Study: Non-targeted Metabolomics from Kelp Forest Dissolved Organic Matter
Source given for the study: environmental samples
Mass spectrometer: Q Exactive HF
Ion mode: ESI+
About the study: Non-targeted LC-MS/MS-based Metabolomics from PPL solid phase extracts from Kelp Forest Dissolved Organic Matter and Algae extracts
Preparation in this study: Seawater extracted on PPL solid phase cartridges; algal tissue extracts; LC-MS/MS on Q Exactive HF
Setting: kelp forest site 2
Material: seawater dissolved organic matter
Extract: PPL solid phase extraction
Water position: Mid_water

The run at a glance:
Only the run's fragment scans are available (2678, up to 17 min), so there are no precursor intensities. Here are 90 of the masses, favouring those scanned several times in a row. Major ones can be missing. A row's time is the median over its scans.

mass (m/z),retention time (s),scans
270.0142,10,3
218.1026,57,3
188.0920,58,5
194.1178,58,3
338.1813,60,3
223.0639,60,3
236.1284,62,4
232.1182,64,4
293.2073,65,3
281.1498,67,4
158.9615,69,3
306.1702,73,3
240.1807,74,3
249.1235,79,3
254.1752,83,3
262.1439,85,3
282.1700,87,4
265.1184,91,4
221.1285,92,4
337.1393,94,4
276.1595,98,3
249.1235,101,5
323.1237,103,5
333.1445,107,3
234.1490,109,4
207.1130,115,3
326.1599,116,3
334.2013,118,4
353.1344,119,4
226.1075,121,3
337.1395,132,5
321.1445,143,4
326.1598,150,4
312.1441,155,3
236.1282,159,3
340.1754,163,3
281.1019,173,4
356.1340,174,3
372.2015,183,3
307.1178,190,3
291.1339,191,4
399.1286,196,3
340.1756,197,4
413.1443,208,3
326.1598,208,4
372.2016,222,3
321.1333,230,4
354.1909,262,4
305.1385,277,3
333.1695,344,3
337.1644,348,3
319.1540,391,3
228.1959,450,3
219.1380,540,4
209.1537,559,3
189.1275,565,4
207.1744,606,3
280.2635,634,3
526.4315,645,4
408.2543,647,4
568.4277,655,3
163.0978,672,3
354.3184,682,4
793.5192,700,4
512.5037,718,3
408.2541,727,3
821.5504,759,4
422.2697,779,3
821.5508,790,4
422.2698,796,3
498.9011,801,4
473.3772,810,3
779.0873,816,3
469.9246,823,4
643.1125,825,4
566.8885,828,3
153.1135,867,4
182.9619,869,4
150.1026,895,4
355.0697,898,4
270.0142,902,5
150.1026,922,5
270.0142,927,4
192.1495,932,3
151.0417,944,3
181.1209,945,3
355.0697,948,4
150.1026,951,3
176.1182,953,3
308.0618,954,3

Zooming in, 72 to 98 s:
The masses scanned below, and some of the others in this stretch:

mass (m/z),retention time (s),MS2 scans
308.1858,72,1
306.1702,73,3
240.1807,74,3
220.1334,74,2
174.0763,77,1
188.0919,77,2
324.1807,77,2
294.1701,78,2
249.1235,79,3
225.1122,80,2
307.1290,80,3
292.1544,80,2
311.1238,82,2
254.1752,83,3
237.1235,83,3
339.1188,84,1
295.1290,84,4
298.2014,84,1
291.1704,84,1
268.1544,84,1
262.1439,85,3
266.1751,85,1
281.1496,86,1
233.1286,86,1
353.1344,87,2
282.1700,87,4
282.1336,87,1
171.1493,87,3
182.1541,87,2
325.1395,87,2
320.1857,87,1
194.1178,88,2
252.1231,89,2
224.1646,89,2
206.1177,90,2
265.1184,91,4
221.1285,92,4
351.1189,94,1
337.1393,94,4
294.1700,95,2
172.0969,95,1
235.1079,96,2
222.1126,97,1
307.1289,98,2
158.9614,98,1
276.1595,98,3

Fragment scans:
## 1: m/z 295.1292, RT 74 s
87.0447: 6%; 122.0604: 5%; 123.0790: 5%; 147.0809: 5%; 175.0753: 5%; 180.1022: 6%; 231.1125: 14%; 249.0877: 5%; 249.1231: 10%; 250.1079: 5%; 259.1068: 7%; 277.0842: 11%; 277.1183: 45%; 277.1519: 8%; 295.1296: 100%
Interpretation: Composition C14H19N2O5+; not identified further. (p = 1.00).
Peak assignments: 87.0447 C4H7O2+ | 122.0604 C7H8NO+ (C7H11NO4 lost) | 147.0809 C10H11O+ (C4H8N2O4 lost) | 175.0753 C11H11O2+ (C3H8N2O3 lost) | 180.1022 C10H14NO2+ (C4H5NO3 lost) | 231.1125 C13H15N2O2+ (CH2O2 + H2O lost) | 249.0877 C12H13N2O4+ (C2H6O lost) | 249.1231 C13H17N2O3+ (CH2O2 lost) | 250.1079 C13H16NO4+ (CH3NO lost) | 277.1183 C14H17N2O4+ (H2O lost) | 295.1296 C14H19N2O5+ precursor

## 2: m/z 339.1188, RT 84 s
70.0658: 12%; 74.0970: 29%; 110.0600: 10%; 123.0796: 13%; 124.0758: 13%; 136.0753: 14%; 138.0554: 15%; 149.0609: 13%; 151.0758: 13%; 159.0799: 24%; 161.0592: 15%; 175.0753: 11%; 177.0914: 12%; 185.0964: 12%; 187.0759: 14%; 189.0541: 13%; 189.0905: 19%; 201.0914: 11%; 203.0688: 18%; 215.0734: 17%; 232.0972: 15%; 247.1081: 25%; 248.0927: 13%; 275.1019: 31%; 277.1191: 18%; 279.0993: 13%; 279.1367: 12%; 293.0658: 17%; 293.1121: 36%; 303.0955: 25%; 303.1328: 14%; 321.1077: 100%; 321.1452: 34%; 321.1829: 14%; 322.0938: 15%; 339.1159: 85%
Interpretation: Ion formula probably C15H19N2O7+.

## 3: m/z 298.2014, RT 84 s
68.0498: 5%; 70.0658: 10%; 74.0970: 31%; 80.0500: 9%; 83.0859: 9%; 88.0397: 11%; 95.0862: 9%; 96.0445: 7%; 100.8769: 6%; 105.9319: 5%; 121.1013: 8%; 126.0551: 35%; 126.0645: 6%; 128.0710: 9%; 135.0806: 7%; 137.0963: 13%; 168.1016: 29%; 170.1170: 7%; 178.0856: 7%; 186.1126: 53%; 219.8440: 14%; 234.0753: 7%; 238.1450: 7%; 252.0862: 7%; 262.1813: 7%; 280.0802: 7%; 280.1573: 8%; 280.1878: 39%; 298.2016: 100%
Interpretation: Composition C16H28NO4+; not identified further. (p = 1.00).
Peak assignments: 68.0498 C4H6N+ | 70.0658 C4H8N+ | 74.0970 C4H12N+ | 80.0500 C5H6N+ | 83.0859 C6H11+ | 88.0397 C3H6NO2+ | 95.0862 C7H11+ | 96.0445 C5H6NO+ | 121.1013 C9H13+ (C7H15NO4 lost) | 126.0551 C6H8NO2+ (C10H20O2 lost) | 128.0710 C6H10NO2+ (C10H18O2 lost) | 135.0806 C9H11O+ (C7H17NO3 lost) | 137.0963 C9H13O+ (C7H15NO3 lost) | 168.1016 C9H14NO2+ (C7H14O2 lost) | 170.1170 C9H16NO2+ (C7H12O2 lost) | 186.1126 C9H16NO3+ (C7H12O lost) | 238.1450 C13H20NO3+ (C3H8O lost) | 262.1813 C16H24NO2+ (2 H2O lost) | 298.2016 C16H28NO4+ precursor

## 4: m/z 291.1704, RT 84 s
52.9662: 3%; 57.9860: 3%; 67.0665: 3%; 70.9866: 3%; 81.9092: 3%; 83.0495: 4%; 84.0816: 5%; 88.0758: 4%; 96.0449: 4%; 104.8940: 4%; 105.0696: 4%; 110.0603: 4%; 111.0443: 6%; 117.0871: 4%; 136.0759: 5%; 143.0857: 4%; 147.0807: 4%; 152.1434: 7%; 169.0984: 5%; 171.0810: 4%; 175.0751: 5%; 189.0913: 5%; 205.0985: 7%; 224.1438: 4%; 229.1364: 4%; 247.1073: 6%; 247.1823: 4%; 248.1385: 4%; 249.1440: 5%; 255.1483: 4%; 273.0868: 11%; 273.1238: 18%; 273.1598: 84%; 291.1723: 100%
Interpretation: C16H23N2O3+; most likely C16H22N2O3 as [M+H]+. No structure assigned. (p = 0.85).
Peak assignments: 83.0495 C5H7O+ | 84.0816 C5H10N+ | 88.0758 C4H10NO+ | 96.0449 C5H6NO+ (C11H17NO2 lost) | 105.0696 C8H9+ (C8H14N2O3 lost) | 110.0603 C6H8NO+ (C10H15NO2 lost) | 111.0443 C6H7O2+ (C10H16N2O lost) | 136.0759 C8H10NO+ (C8H13NO2 lost) | 143.0857 C11H11+ (C5H12N2O3 lost) | 147.0807 C10H11O+ (C6H12N2O2 lost) | 152.1434 C10H18N+ (C6H5NO3 lost) | 169.0984 C8H13N2O2+ (C8H10O lost) | 171.0810 C12H11O+ (C4H12N2O2 lost) | 175.0751 C11H11O2+ (C5H12N2O lost) | 189.0913 C12H13O2+ (C4H10N2O lost) | 205.0985 C11H13N2O2+ (C5H10O lost) | 247.1073 C13H15N2O3+ (C3H8 lost) | 273.1598 C16H21N2O2+ (H2O lost) | 291.1723 C16H23N2O3+ precursor

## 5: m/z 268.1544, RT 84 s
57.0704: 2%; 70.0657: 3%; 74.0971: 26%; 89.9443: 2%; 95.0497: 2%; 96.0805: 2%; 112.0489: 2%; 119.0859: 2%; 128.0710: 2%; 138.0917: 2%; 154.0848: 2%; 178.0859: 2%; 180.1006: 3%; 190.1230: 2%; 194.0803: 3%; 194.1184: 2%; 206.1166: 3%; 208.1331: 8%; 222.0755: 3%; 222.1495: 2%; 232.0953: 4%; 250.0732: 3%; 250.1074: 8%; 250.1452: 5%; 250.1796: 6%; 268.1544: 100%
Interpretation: C14H22NO4+; most likely C14H21NO4 as [M+H]+. No structure assigned. (p = 0.76).
Peak assignments: 57.0704 C4H9+ | 70.0657 C4H8N+ (C10H14O4 lost) | 74.0971 C4H12N+ (C10H10O4 lost) | 95.0497 C6H7O+ (C8H15NO3 lost) | 96.0805 C6H10N+ (C8H12O4 lost) | 119.0859 C9H11+ (C5H11NO4 lost) | 128.0710 C6H10NO2+ (C8H12O2 lost) | 138.0917 C8H12NO+ (C6H10O3 lost) | 178.0859 C10H12NO2+ (C4H10O2 lost) | 190.1230 C12H16NO+ (C2H6O3 lost) | 194.1184 C11H16NO2+ (C3H6O2 lost) | 208.1331 C12H18NO2+ (C2H4O2 lost) | 222.1495 C13H20NO2+ (CH2O2 lost) | 250.1452 C14H20NO3+ (H2O lost) | 268.1544 C14H22NO4+ precursor

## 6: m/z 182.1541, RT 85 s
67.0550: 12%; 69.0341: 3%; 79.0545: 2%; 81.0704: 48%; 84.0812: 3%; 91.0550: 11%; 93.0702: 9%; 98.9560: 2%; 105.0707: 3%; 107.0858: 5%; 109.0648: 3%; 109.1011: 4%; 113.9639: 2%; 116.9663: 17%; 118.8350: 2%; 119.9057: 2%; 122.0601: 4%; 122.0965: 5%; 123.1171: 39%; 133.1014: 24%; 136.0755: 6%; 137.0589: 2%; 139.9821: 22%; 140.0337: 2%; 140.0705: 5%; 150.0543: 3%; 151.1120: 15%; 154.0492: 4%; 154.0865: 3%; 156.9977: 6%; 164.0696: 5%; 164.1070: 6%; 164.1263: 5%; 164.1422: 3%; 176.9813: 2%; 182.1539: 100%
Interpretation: Composition C11H20NO+; not identified further. (p = 1.00).
Peak assignments: 67.0550 C5H7+ (C6H13NO lost) | 69.0341 C4H5O+ (C7H15N lost) | 79.0545 C6H7+ (C5H13NO lost) | 81.0704 C6H9+ (C5H11NO lost) | 84.0812 C5H10N+ (C6H10O lost) | 91.0550 C7H7+ | 93.0702 C7H9+ (C4H11NO lost) | 105.0707 C8H9+ | 107.0858 C8H11+ (C3H9NO lost) | 109.0648 C7H9O+ (C4H11N lost) | 109.1011 C8H13+ (C3H7NO lost) | 122.0965 C8H12N+ (C3H8O lost) | 123.1171 C9H15+ (C2H5NO lost) | 133.1014 C10H13+ | 151.1120 C10H15O+ (CH5N lost) | 182.1539 C11H20NO+ precursor

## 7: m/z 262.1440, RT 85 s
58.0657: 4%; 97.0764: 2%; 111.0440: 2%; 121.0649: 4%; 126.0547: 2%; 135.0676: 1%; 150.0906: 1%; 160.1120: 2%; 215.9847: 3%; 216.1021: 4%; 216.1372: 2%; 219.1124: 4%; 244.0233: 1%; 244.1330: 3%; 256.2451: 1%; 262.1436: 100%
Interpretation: Composition C15H20NO3+; not identified further. (p = 0.94).
Structure candidates for C15H19NO3 [M+H]+, most likely first: CCN(CC)c1ccc2c(C)c(CO)c(=O)oc2c1 0.05 | Cc1cc(C)c2oc(=O)cc(CN(C)CCO)c2c1 0.05 | something else 0.90
Peak assignments: 58.0657 C3H8N+ | 111.0440 C6H7O2+ (C9H13NO lost) | 121.0649 C8H9O+ (C7H11NO2 lost) | 126.0547 C6H8NO2+ (C9H12O lost) | 135.0676 C8H9NO+• | 160.1120 C11H14N+ (C4H6O3 lost) | 216.1021 C13H14NO2+ (C2H6O lost) | 244.1330 C15H18NO2+ (H2O lost) | 262.1436 C15H20NO3+ precursor

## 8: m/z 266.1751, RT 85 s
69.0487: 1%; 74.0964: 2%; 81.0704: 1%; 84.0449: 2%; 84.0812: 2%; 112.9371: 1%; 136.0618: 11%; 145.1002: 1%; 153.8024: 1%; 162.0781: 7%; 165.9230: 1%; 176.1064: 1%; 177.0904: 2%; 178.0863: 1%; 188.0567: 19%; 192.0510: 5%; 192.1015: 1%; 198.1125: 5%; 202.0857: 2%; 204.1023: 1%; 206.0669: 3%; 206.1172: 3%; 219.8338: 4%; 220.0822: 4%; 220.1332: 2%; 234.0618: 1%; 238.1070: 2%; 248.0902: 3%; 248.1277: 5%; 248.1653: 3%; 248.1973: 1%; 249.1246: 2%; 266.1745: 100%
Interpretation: Composition C15H24NO3+; not identified further. A better scan would help confirm this.

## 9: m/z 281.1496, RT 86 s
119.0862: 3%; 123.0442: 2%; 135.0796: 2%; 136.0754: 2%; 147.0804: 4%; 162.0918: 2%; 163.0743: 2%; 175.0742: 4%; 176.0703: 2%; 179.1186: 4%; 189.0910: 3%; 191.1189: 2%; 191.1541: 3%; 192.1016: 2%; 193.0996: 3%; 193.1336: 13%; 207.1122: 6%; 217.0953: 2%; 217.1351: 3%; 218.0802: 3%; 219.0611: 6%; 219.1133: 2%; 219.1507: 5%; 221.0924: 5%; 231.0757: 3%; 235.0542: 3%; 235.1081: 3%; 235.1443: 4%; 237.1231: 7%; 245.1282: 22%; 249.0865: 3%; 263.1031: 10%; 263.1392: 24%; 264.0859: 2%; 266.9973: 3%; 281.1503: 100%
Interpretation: Composition C14H21N2O4+; not identified further. (p = 0.97).
Peak assignments: 119.0862 C9H11+ (C5H10N2O4 lost) | 123.0442 C7H7O2+ (C7H14N2O2 lost) | 136.0754 C8H10NO+ (C6H11NO3 lost) | 147.0804 C10H11O+ (C4H10N2O3 lost) | 162.0918 C10H12NO+ (C4H9NO3 lost) | 176.0703 C10H10NO2+ (C4H11NO2 lost) | 179.1186 C10H15N2O+ (C4H6O3 lost) | 189.0910 C12H13O2+ (C2H8N2O2 lost) | 191.1189 C11H15N2O+ (C3H6O3 lost) | 191.1541 C12H19N2+ (C2H2O4 lost) | 192.1016 C11H14NO2+ (C3H7NO2 lost) | 193.1336 C11H17N2O+ (C3H4O3 lost) | 219.1133 C12H15N2O2+ (C2H6O2 lost) | 219.1507 C13H19N2O+ (CH2O3 lost) | 221.0924 C11H13N2O3+ (C3H8O lost) | 235.1081 C12H15N2O3+ (C2H6O lost) | 235.1443 C13H19N2O2+ (CH2O2 lost) | 237.1231 C12H17N2O3+ (C2H4O lost) | 245.1282 C14H17N2O2+ (2 H2O lost) | 263.1392 C14H19N2O3+ (H2O lost) | 281.1503 C14H21N2O4+ precursor

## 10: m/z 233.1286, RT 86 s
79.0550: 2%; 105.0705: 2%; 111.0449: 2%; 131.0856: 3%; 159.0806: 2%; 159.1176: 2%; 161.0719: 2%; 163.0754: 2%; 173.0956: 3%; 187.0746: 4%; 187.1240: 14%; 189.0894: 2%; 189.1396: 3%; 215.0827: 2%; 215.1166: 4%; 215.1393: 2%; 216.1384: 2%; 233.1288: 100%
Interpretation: C13H17N2O2+; most likely C13H16N2O2 as [M+H]+. No structure assigned. (p = 0.71).
Peak assignments: 79.0550 C6H7+ (C7H10N2O2 lost) | 105.0705 C8H9+ (C5H8N2O2 lost) | 111.0449 C6H7O2+ (C7H10N2 lost) | 131.0856 C10H11+ (C3H6N2O2 lost) | 159.0806 C11H11O+ (C2H6N2O lost) | 159.1176 C12H15+ (CH2N2O2 lost) | 161.0719 C9H9N2O+ (C4H8O lost) | 163.0754 C10H11O2+ (C3H6N2 lost) | 173.0956 C12H13O+ (CH4N2O lost) | 187.1240 C12H15N2+ (CH2O2 lost) | 189.1396 C12H17N2+ (CO2 lost) | 233.1288 C13H17N2O2+ precursor

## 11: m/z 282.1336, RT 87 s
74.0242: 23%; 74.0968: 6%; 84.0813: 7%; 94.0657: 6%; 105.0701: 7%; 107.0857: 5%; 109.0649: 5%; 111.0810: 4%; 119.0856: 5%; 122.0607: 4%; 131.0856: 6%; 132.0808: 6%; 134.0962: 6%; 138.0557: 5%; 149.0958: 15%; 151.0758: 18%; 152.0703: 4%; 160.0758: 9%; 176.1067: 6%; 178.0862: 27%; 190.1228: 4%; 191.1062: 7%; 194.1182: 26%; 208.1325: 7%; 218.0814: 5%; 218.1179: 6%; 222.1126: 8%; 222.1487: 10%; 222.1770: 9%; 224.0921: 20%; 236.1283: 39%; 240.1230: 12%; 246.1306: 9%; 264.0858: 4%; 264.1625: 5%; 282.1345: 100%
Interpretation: C14H20NO5+; most likely C14H19NO5 as [M+H]+. No structure assigned. (p = 0.91).
Structure candidates for C14H19NO5 [M+H]+, most likely first: CC(=O)C=CC=C(C)C1CNC(C(=O)O)C1CC(=O)O (in silico) 0.22 | something else 0.78
Peak assignments: 74.0242 C2H4NO2+ | 74.0968 C4H12N+ | 84.0813 C5H10N+ (C9H10O5 lost) | 94.0657 C6H8N+ (C8H12O5 lost) | 105.0701 C8H9+ (C6H11NO5 lost) | 107.0857 C8H11+ (C6H9NO5 lost) | 109.0649 C7H9O+ (C7H11NO4 lost) | 111.0810 C7H11O+ (C7H9NO4 lost) | 119.0856 C9H11+ (C5H9NO5 lost) | 122.0607 C7H8NO+ (C7H12O4 lost) | 131.0856 C10H11+ (C4H9NO5 lost) | 132.0808 C9H10N+ (C5H10O5 lost) | 134.0962 C9H12N+ (C5H8O5 lost) | 138.0557 C7H8NO2+ (C7H12O3 lost) | 149.0958 C10H13O+ (C4H7NO4 lost) | 151.0758 C9H11O2+ (C5H9NO3 lost) | 152.0703 C8H10NO2+ (C6H10O3 lost) | 160.0758 C10H10NO+ (C4H10O4 lost) | 176.1067 C11H14NO+ (C3H6O4 lost) | 178.0862 C10H12NO2+ (C4H8O3 lost) | 190.1228 C12H16NO+ (C2H4O4 lost) | 191.1062 C12H15O2+ (C2H5NO3 lost) | 194.1182 C11H16NO2+ (C3H4O3 lost) | 218.0814 C12H12NO3+ | 218.1179 C13H16NO2+ (CH2O2 + H2O lost) | 222.1126 C12H16NO3+ (C2H4O2 lost) | 224.0921 C11H14NO4+ (C3H6O lost) | 236.1283 C13H18NO3+ (CH2O2 lost) | 240.1230 C12H18NO4+ (C2H2O lost) | 282.1345 C14H20NO5+ precursor

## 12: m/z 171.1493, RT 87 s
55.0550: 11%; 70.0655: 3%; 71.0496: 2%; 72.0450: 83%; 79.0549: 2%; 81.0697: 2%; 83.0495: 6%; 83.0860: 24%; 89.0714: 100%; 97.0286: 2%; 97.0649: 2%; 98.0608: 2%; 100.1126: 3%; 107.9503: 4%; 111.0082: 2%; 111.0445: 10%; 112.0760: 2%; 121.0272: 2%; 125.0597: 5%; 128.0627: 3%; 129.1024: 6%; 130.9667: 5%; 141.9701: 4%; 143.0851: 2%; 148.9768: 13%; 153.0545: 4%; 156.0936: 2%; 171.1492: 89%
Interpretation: C9H19N2O+; most likely C9H18N2O as [M+H]+. No structure assigned. (p = 0.88).
Structure candidates for C9H18N2O [M+H]+, most likely first: 3-Cyclohexyl-1,1-dimethylurea, CN(C)C(=O)NC1CCCCC1 0.14 | something else 0.86
Peak assignments: 55.0550 C4H7+ (C5H12N2O lost) | 72.0450 C3H6NO+ (C6H13N lost) | 83.0495 C5H7O+ (C4H12N2 lost) | 83.0860 C6H11+ (C3H8N2O lost) | 89.0714 C3H9N2O+ (C6H10 lost) | 129.1024 C6H13N2O+ (C3H6 lost) | 171.1492 C9H19N2O+ precursor

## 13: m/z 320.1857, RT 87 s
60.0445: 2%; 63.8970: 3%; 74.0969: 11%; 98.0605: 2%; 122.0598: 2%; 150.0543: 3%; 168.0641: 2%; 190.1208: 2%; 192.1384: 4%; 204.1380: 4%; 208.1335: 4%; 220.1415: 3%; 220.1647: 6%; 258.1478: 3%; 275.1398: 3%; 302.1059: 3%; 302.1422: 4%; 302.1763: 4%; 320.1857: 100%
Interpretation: Ion formula probably C18H26NO4+. (p = 0.69).
Structure candidates for C18H25NO4 [M+H]+, most likely first: Cc1cccc(C2CC(O)C(O)C2NC(=O)C2CCOCC2)c1 0.11 | Cc1ccc(C2CC(O)C(O)C2NC(=O)C2CCOCC2)cc1 0.07 | something else 0.82
Peak assignments: 60.0445 C2H6NO+ | 74.0969 C4H12N+ | 98.0605 C5H8NO+ | 122.0598 C7H8NO+ (C11H18O3 lost) | 192.1384 C12H18NO+ (C6H8O3 lost) | 204.1380 C13H18NO+ (C5H8O3 lost) | 208.1335 C12H18NO2+ (C6H8O2 lost) | 302.1763 C18H24NO3+ (H2O lost) | 320.1857 C18H26NO4+ precursor

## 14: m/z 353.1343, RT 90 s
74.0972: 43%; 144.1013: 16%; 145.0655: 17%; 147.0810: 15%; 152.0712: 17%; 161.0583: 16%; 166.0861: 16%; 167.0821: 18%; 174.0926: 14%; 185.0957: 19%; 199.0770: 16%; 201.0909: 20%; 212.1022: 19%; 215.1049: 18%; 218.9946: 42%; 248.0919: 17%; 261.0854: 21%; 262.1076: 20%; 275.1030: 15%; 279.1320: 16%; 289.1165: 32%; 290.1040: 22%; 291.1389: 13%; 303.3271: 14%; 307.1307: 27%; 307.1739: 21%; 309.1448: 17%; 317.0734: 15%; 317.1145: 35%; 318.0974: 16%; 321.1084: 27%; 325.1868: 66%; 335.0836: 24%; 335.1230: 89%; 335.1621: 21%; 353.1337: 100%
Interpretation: Ion formula probably C16H21N2O7+.

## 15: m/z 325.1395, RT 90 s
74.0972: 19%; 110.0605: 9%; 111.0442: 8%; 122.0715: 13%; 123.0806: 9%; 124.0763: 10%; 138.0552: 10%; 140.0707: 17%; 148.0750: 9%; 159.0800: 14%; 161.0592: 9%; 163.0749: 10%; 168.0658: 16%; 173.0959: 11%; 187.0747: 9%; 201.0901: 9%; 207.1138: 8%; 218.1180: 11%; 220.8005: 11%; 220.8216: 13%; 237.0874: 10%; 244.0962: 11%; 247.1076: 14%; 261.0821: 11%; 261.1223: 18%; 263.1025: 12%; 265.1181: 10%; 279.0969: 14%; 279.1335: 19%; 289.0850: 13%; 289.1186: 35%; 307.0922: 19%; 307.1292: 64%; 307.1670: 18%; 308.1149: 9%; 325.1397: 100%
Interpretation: Ion formula probably C15H21N2O6+. (p = 0.79).
Peak assignments: 74.0972 C4H12N+ | 110.0605 C6H8NO+ | 111.0442 C6H7O2+ | 123.0806 C8H11O+ | 124.0763 C7H10NO+ | 138.0552 C7H8NO2+ (C8H13NO4 lost) | 140.0707 C7H10NO2+ (C8H11NO4 lost) | 159.0800 C11H11O+ (C4H10N2O5 lost) | 161.0592 C10H9O2+ (C5H12N2O4 lost) | 163.0749 C10H11O2+ (C5H10N2O4 lost) | 168.0658 C8H10NO3+ (C7H11NO3 lost) | 173.0959 C12H13O+ (C3H8N2O5 lost) | 207.1138 C11H15N2O2+ (C4H6O4 lost) | 218.1180 C13H16NO2+ (C2H5NO4 lost) | 237.0874 C11H13N2O4+ (C4H8O2 lost) | 247.1076 C13H15N2O3+ (C2H6O3 lost) | 263.1025 C13H15N2O4+ (C2H6O2 lost) | 265.1181 C13H17N2O4+ (C2H4O2 lost) | 289.1186 C15H17N2O4+ (2 H2O lost) | 307.1292 C15H19N2O5+ (H2O lost) | 325.1397 C15H21N2O6+ precursor

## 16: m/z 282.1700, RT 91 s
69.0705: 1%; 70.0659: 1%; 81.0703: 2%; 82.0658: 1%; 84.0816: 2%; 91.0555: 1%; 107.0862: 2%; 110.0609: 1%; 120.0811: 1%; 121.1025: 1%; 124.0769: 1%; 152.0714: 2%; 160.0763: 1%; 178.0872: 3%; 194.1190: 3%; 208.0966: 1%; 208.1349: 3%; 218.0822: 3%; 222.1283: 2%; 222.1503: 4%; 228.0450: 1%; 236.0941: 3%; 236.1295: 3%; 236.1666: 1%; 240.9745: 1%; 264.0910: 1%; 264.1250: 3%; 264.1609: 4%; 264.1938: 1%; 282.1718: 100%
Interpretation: Composition C15H24NO4+; not identified further. (p = 0.99).
Structure candidates for C15H23NO4 [M+H]+, most likely first: CCOC(=O)C1=C(C)NC(C)=C(C(=O)OCC)C1CC 0.07 | CC1CCC2CC(=O)N(C)C3OC4(C)CCC1C23OO4 0.05 | 11-azaartemisinin, CC1CCC2C(C)C(O)=NC3OC4(C)CCC1C32OO4 0.05 | something else 0.83
Peak assignments: 69.0705 C5H9+ | 70.0659 C4H8N+ | 81.0703 C6H9+ | 82.0658 C5H8N+ | 84.0816 C5H10N+ (C10H14O4 lost) | 107.0862 C8H11+ (C7H13NO4 lost) | 110.0609 C6H8NO+ (C9H16O3 lost) | 120.0811 C8H10N+ (C7H14O4 lost) | 124.0769 C7H10NO+ (C8H14O3 lost) | 152.0714 C8H10NO2+ (C7H14O2 lost) | 178.0872 C10H12NO2+ (C5H12O2 lost) | 194.1190 C11H16NO2+ (C4H8O2 lost) | 208.0966 C11H14NO3+ (C4H10O lost) | 222.1503 C13H20NO2+ (C2H4O2 lost) | 236.1295 C13H18NO3+ (C2H6O lost) | 264.1609 C15H22NO3+ (H2O lost) | 282.1718 C15H24NO4+ precursor

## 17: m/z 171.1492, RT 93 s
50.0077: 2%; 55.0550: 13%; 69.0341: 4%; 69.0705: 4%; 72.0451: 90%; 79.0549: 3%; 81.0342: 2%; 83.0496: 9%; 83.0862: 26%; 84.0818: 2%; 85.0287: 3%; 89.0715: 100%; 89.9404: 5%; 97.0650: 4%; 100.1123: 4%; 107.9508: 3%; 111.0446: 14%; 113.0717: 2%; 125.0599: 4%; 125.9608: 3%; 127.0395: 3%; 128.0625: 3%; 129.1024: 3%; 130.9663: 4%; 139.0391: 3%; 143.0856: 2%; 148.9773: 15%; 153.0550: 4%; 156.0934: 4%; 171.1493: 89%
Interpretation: C9H19N2O+; most likely C9H18N2O as [M+H]+. No structure assigned. (p = 0.87).
Structure candidates for C9H18N2O [M+H]+, most likely first: 3-Cyclohexyl-1,1-dimethylurea, CN(C)C(=O)NC1CCCCC1 0.14 | something else 0.86
Peak assignments: 55.0550 C4H7+ (C5H12N2O lost) | 72.0451 C3H6NO+ (C6H13N lost) | 83.0496 C5H7O+ (C4H12N2 lost) | 83.0862 C6H11+ (C3H8N2O lost) | 89.0715 C3H9N2O+ (C6H10 lost) | 171.1493 C9H19N2O+ precursor

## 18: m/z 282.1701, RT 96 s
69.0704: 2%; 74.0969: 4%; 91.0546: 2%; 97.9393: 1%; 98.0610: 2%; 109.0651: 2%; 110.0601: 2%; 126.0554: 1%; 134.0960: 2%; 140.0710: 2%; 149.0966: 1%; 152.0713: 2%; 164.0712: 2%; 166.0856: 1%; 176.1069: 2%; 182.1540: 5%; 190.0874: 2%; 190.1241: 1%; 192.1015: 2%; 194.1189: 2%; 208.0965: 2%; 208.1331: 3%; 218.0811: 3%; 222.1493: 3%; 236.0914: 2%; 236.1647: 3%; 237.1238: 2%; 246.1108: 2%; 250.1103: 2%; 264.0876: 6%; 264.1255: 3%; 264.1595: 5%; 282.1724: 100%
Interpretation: Losses from the precursor: H2O to 264.1595, CH2O2 to 236.1647, C2H4O2 to 222.1493. Low-mass fragments fit 152.0713 C8H10NO2+, 149.0966 C10H13O+, 140.0710 C7H10NO2+, 126.0554 C6H8NO2+, 110.0601 C6H8NO+, 109.0651 C7H9O+, 91.0546 C7H7+, 74.0969 C4H12N+, 69.0704 C5H9+. No formula scored well. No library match.

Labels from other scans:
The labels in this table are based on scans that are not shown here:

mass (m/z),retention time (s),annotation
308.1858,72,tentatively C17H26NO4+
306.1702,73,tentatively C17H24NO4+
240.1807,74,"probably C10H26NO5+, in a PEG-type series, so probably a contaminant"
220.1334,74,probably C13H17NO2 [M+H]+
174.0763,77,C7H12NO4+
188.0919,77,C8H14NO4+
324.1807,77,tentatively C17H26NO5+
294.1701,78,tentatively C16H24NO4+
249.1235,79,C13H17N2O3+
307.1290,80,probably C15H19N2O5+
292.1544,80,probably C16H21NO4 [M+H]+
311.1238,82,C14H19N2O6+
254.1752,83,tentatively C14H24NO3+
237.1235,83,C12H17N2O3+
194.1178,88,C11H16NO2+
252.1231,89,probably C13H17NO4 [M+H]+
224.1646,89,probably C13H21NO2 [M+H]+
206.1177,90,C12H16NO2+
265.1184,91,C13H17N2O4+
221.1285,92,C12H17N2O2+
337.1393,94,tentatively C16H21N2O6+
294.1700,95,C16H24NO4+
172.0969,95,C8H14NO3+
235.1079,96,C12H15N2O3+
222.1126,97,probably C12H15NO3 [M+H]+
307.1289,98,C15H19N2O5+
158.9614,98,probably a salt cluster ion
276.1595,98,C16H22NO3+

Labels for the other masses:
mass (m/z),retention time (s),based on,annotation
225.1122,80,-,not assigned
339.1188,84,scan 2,tentatively C15H19N2O7+
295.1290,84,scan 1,C14H19N2O5+
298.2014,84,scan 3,C16H28NO4+
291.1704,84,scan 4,probably C16H22N2O3 [M+H]+
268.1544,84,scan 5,probably C14H21NO4 [M+H]+
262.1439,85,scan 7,C15H20NO3+
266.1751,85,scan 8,probably C15H24NO3+
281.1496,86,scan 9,C14H21N2O4+
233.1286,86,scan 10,probably C13H16N2O2 [M+H]+
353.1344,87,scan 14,tentatively C16H21N2O7+
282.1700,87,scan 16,C15H24NO4+
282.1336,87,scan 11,probably C14H19NO5 [M+H]+
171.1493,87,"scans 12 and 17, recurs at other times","probably C9H18N2O [M+H]+ (perhaps background, or a peak's tail)"
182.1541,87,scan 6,C11H20NO+
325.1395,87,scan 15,tentatively C15H21N2O6+
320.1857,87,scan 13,tentatively C18H26NO4+
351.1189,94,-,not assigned